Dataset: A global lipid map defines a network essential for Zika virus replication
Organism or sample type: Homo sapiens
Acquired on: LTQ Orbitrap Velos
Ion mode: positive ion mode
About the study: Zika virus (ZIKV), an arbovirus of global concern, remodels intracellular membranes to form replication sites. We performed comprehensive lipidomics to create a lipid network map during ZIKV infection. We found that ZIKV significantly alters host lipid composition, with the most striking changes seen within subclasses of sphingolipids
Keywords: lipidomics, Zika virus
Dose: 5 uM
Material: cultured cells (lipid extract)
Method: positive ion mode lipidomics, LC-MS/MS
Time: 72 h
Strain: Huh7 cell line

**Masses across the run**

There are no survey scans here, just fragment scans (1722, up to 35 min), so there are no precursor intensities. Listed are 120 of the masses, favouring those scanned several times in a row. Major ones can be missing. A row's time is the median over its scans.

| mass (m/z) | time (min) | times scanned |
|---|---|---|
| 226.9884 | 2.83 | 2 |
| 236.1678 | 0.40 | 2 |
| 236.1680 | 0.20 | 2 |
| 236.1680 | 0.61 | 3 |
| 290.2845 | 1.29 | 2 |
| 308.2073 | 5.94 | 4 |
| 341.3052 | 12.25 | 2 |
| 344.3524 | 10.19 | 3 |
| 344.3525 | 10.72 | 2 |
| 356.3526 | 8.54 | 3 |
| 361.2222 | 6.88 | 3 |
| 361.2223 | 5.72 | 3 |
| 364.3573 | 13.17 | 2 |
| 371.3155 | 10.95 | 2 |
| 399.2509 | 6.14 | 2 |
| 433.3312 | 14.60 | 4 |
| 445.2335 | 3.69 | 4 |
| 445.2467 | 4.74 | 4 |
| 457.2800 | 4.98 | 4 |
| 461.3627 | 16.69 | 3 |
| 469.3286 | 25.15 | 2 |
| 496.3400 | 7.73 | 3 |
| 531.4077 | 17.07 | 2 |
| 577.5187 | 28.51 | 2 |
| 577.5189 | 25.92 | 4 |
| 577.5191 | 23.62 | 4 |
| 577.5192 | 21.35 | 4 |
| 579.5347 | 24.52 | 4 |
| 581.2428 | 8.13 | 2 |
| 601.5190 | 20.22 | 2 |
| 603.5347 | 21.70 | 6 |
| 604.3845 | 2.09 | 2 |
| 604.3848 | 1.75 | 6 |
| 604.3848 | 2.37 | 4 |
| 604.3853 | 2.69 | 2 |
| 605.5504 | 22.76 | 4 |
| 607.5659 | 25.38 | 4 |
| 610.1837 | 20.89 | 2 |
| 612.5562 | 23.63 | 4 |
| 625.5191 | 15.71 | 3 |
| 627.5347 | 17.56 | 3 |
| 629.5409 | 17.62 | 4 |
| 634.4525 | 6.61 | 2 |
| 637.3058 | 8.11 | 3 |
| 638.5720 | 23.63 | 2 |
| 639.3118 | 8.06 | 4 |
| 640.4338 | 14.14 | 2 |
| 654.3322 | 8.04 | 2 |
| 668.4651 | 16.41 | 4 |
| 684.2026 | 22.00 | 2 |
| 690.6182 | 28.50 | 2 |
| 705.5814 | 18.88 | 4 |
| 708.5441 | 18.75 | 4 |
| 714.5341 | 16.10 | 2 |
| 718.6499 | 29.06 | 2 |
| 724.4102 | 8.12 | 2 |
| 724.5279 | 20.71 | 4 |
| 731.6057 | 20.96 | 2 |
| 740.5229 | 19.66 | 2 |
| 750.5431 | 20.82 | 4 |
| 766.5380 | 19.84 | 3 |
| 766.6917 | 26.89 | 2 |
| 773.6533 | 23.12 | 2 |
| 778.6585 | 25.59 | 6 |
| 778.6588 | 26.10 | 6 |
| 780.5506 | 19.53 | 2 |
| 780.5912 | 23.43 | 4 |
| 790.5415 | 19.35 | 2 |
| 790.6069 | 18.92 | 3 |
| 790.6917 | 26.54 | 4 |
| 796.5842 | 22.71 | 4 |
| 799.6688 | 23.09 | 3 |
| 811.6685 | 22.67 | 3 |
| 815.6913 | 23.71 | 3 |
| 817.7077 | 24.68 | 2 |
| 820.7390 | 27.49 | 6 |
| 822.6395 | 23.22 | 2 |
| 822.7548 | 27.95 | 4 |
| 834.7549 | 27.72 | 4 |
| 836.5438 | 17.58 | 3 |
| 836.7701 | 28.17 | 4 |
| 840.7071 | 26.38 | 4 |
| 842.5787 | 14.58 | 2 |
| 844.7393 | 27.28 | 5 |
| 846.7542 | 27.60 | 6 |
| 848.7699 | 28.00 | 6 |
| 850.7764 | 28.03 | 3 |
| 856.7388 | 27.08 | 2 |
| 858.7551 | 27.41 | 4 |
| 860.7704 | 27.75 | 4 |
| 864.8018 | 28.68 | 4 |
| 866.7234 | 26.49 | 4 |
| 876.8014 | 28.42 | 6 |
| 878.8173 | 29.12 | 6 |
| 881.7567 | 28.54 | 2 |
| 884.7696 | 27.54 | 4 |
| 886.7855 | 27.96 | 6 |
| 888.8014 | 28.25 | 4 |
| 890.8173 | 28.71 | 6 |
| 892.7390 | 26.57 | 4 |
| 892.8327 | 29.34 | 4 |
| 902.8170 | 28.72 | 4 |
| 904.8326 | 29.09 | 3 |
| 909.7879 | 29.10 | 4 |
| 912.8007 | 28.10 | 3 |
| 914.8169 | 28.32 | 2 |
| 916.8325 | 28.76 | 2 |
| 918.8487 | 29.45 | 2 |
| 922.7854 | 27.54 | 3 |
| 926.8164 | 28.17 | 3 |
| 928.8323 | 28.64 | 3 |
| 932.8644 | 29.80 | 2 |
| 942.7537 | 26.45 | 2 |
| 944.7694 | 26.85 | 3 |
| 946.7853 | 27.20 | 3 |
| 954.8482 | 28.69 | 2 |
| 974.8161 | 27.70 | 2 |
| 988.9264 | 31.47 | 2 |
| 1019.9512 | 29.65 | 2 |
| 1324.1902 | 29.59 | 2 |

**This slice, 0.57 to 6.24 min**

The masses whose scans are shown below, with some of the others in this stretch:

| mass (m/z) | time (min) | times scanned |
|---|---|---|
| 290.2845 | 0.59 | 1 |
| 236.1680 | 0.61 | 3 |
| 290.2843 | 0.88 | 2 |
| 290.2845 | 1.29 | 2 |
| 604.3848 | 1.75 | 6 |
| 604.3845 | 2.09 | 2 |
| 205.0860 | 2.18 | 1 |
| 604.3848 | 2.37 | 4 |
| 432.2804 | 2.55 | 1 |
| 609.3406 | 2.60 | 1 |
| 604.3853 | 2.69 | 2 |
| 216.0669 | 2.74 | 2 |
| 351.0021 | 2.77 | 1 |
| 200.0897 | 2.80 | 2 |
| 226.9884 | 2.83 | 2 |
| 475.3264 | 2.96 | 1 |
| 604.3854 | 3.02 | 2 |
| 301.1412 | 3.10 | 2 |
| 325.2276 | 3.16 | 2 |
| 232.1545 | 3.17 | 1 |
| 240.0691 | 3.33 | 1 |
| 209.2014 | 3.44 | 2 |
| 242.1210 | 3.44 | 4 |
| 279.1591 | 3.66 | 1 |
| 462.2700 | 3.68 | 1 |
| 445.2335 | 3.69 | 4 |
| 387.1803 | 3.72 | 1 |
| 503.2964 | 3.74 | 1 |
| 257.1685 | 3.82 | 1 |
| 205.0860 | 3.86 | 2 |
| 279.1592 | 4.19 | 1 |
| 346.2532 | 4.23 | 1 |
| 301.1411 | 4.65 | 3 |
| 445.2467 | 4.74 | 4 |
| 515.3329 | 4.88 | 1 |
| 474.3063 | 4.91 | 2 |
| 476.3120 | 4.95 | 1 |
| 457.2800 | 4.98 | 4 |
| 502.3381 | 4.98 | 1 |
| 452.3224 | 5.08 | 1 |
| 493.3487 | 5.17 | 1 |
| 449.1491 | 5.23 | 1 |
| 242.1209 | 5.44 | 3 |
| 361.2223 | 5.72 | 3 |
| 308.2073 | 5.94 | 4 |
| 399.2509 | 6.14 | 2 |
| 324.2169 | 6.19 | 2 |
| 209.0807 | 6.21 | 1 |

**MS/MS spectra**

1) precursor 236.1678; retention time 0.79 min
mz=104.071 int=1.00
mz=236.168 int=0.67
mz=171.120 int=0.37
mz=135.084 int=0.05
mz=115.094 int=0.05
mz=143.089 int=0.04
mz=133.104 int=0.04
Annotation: Level 4: C11H25NO2S | [M+H]+.
Fragment ions: 236.168 = precursor; 171.120 = C10H19S+; 143.089 = C8H15S+; 135.084 = C6H15OS+; 133.104 = C7H17S+; 104.071 = C4H10NO2+

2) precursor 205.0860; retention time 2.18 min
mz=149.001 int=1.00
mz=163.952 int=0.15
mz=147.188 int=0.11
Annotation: Best ion formula, uncertain: C12H13O3+. Much of the strong signal is not assigned to this ion.

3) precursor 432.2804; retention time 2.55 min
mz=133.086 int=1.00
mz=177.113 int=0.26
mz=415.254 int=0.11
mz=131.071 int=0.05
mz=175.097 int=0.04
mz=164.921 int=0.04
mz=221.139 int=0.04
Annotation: Nonaethylene glycol, OCCOCCOCCOCCOCCOCCOCCOCCOCCO; C18H38O10, [M+NH4]+. No standard was run. Confidence 0.92.
Candidates for C18H38O10 [M+NH4]+, with the chance of each: 0.92 Nonaethylene glycol, OCCOCCOCCOCCOCCOCCOCCOCCOCCO; 0.08 other
Fragment ions: 415.254 = C18H39O10+; 221.139 = C10H21O5+ (*CCOCCOCCOCCOCCO); 177.113 = C8H17O4+ (*CCOCCOCCOCCO); 175.097 = C8H15O4+; 133.086 = C6H13O3+ (*CCOCCOCCO); 131.071 = C6H11O3+

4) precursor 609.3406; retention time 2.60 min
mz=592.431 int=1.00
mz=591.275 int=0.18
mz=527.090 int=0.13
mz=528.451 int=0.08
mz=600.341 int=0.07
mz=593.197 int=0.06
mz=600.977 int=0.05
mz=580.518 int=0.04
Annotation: Composition C34H50NaO8+; not identified further. This ion alone may not settle the call.

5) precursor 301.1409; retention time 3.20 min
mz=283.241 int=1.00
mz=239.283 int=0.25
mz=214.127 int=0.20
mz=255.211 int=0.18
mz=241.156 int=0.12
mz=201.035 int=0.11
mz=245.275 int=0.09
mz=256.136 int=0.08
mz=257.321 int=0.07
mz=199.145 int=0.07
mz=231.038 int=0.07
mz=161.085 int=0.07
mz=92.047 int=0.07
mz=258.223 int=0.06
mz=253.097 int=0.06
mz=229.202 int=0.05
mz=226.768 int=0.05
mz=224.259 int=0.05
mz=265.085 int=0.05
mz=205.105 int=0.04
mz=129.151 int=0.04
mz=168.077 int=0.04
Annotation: Composition C16H22NaO4+; not identified further. This ion alone may not settle the call. Much of the strong signal is not assigned to this ion.

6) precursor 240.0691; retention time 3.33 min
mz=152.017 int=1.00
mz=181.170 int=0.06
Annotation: Ranked ion formulas (unconfirmed): C11H14NO3S+, score 0.52. If right, neutral C11H13NO3S, [M+H]+. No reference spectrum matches.

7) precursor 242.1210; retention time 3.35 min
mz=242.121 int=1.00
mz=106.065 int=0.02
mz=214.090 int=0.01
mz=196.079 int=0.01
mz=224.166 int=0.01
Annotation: Likely formula C12H19NO2S ([M+H]+, ion C12H20NO2S+). Confidence 0.90.
Fragment ions: 242.121 = precursor; 214.090 = C10H16NO2S+; 196.079 = C10H14NOS+; 106.065 = C7H8N+

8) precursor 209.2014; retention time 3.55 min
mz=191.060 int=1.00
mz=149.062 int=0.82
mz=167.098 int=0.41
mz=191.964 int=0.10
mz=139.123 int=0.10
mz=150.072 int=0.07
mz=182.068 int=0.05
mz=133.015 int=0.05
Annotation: Reads as siloxane background ion. A better scan would help confirm this. Confidence 0.93.

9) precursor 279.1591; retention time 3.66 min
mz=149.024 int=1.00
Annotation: Likely formula C16H22O4 ([M+H]+, ion C16H23O4+). Confidence 0.95.
Candidates for C16H22O4 [M+H]+, with the chance of each: 0.29 Dibutyl phthalate, CCCCOC(=O)c1ccccc1C(=O)OCCCC; 0.07 Diisobutyl phthalate, CC(C)COC(=O)c1ccccc1C(=O)OCC(C)C; 0.05 Octyl hydrogen phthalate, CCCCCCCCOC(=O)c1ccccc1C(=O)O; 0.59 other
Fragment ions: 149.024 = C8H5O3+

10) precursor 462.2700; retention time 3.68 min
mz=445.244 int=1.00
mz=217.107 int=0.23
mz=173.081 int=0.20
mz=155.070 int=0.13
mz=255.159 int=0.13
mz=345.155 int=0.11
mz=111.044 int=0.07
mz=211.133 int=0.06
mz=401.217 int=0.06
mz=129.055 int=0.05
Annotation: Likely formula C22H36O9 ([M+NH4]+, ion C22H40NO9+). Confidence 0.82.
Fragment ions: 445.244 = C22H37O9+; 401.217 = C20H33O8+; 345.155 = C16H25O8+; 255.159 = C14H23O4+; 217.107 = C10H17O5+; 211.133 = C12H19O3+; 173.081 = C8H13O4+; 155.070 = C8H11O3+; 129.055 = C6H9O3+; 111.044 = C6H7O2+

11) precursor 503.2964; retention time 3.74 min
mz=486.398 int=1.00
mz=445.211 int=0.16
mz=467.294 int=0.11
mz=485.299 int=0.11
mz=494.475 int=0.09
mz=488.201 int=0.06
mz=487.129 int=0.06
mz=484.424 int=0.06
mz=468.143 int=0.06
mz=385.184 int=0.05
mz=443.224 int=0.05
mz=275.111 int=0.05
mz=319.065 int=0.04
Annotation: Best ion formula, uncertain: C24H43N2O9+. This ion alone may not settle the call. Much of the strong signal is not assigned to this ion.

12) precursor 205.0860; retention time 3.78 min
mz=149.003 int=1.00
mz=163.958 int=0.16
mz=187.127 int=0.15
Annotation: Best ion formula, uncertain: C12H13O3+. A better scan would help confirm this. Much of the strong signal is not assigned to this ion.

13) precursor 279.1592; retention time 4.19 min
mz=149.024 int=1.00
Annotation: Likely formula C16H22O4 ([M+H]+, ion C16H23O4+). Confidence 0.77. Class: Benzene and substituted derivatives.
Candidates for C16H22O4 [M+H]+, with the chance of each: 0.27 Dibutyl phthalate, CCCCOC(=O)c1ccccc1C(=O)OCCCC; 0.08 Diisobutyl phthalate, CC(C)COC(=O)c1ccccc1C(=O)OCC(C)C; 0.06 Octyl hydrogen phthalate, CCCCCCCCOC(=O)c1ccccc1C(=O)O; 0.59 other
Fragment ions: 149.024 = C8H5O3+

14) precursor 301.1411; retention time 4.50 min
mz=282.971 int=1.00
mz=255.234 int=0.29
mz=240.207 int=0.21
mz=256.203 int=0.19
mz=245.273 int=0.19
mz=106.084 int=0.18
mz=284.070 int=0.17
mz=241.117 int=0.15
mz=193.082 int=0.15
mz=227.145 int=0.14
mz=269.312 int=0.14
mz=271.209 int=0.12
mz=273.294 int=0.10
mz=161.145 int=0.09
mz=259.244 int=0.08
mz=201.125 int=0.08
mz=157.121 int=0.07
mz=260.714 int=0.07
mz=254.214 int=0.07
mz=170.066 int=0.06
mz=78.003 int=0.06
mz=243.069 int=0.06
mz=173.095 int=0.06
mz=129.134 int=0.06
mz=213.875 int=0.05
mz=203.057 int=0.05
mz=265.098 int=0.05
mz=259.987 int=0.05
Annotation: Composition C16H22NaO4+; not identified further. This ion alone may not settle the call. Much of the strong signal is not assigned to this ion.

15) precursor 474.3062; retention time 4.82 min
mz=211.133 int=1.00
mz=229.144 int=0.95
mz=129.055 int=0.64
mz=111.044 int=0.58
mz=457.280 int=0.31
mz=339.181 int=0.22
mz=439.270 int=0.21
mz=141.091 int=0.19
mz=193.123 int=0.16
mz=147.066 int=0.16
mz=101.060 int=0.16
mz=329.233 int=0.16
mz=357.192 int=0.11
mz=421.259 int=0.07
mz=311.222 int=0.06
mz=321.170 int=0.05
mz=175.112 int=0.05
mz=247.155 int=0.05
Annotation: Composition C24H44NO8+; not identified further. Confidence 0.97.
Fragment ions: 457.280 = C24H41O8+; 439.270 = C24H39O7+; 421.259 = C24H37O6+; 357.192 = C18H29O7+; 329.233 = C18H33O5+; 311.222 = C18H31O4+; 247.155 = C12H23O5+; 229.144 = C12H21O4+; 211.133 = C12H19O3+; 193.123 = C12H17O2+; 175.112 = C12H15O+; 147.066 = C6H11O4+; 141.091 = C8H13O2+; 129.055 = C6H9O3+; 111.044 = C6H7O2+; 101.060 = C5H9O2+

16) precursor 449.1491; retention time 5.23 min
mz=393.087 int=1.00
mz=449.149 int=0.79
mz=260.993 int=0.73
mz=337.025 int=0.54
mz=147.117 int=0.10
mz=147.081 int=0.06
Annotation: Mass differences fit C4H8 to 393.087. Ranked ion formulas (unconfirmed): C20H25N4O6S+, score 0.74. If right, neutral C20H24N4O6S, [M+H]+. If C20H25N4O6S+: assigned product ions: 393.087 C16H17N4O6S+, 337.025 C12H9N4O6S+, 260.993 C6H5N4O6S+, 147.117 C11H15+, 147.081 C10H11O+. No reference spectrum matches.

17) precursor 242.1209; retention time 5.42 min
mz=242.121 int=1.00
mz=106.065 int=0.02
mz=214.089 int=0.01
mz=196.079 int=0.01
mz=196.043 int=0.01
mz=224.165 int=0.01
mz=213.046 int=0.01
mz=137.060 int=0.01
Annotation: Likely formula C12H19NO2S ([M+H]+, ion C12H20NO2S+). Confidence 0.92.
Fragment ions: 242.121 = precursor; 214.089 = C10H16NO2S+; 196.079 = C10H14NOS+; 137.060 = C8H9O2+; 106.065 = C7H8N+

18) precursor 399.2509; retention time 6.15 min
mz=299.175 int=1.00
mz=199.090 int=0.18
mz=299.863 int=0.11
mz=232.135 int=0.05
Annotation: Composition C18H40O7P+; not identified further. A better scan would help confirm this.

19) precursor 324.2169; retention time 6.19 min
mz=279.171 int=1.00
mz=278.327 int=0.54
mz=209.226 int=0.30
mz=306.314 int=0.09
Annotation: Best ion formula, uncertain: C18H30NO4+. Much of the strong signal is not assigned to this ion.

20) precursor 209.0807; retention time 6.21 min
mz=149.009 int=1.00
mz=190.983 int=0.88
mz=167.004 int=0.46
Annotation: Reads as calcium adduct ion (CaC5H17N2O4+). A better scan would help confirm this. Confidence 0.70.

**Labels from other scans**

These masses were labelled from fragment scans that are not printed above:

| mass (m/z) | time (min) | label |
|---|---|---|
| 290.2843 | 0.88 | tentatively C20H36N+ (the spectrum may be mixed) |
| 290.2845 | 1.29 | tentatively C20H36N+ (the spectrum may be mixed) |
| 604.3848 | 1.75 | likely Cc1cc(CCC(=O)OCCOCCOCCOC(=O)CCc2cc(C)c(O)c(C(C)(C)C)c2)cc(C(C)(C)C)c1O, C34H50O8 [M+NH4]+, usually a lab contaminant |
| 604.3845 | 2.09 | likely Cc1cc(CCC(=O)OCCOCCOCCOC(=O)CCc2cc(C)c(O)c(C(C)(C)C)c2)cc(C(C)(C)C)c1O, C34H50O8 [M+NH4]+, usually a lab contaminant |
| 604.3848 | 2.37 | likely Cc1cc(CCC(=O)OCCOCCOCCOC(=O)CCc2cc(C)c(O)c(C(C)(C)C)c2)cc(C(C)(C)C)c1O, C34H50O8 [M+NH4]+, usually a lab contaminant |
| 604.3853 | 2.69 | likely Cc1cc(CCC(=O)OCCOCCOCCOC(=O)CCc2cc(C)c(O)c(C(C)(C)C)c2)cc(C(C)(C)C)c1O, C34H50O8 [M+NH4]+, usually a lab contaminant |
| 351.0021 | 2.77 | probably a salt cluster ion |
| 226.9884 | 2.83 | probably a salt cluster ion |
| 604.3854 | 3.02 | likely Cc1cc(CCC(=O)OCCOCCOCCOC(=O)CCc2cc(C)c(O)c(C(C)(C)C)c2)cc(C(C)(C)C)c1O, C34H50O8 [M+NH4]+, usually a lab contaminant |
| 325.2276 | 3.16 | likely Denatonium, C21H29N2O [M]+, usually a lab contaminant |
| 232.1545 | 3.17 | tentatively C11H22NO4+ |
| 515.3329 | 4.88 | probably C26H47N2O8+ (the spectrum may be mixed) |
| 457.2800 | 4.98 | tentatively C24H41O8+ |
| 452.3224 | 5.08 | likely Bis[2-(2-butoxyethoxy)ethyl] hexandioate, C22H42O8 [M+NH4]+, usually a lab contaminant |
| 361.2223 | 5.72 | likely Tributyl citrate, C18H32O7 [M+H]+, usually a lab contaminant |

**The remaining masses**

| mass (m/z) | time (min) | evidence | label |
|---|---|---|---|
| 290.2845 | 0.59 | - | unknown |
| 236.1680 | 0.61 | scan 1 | probably C11H25NO2S [M+H]+ |
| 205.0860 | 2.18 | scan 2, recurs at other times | tentatively C12H13O3+ (the spectrum may be mixed) (perhaps background, or a peak's tail) |
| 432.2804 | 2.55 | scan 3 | Nonaethylene glycol, C18H38O10 [M+NH4]+, usually a lab contaminant |
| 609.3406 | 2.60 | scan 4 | probably C34H50NaO8+ |
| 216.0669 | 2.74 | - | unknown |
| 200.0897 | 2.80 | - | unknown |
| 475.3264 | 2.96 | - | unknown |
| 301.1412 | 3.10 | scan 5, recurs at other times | probably C16H22NaO4+ (the spectrum may be mixed) (perhaps background, or a peak's tail) |
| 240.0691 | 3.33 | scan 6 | unknown |
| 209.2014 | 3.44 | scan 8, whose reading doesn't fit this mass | unknown |
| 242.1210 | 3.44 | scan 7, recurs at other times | probably C12H19NO2S [M+H]+ (perhaps background, or a peak's tail) |
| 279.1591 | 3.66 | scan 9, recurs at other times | probably C16H22O4 [M+H]+ (perhaps background, or a peak's tail) |
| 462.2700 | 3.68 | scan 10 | probably C22H36O9 [M+NH4]+ |
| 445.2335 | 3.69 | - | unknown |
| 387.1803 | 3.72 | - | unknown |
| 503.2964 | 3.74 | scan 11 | tentatively C24H43N2O9+ (the spectrum may be mixed) |
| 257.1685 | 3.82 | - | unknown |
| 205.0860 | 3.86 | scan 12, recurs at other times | tentatively C12H13O3+ (the spectrum may be mixed) (perhaps background, or a peak's tail) |
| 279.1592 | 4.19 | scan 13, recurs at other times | probably C16H22O4 [M+H]+ (perhaps background, or a peak's tail) |
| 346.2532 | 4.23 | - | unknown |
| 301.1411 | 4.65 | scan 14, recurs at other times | probably C16H22NaO4+ (the spectrum may be mixed) (perhaps background, or a peak's tail) |
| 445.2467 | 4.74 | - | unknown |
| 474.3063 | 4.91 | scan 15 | C24H44NO8+ |
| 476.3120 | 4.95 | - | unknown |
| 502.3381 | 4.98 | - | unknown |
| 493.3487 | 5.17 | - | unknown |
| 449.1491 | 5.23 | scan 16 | unknown |
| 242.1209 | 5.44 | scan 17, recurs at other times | probably C12H19NO2S [M+H]+ (perhaps background, or a peak's tail) |
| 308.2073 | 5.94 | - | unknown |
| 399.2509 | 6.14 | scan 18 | probably C18H40O7P+ |
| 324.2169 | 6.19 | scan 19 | tentatively C18H30NO4+ (the spectrum may be mixed) |
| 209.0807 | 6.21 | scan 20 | probably a calcium adduct ion |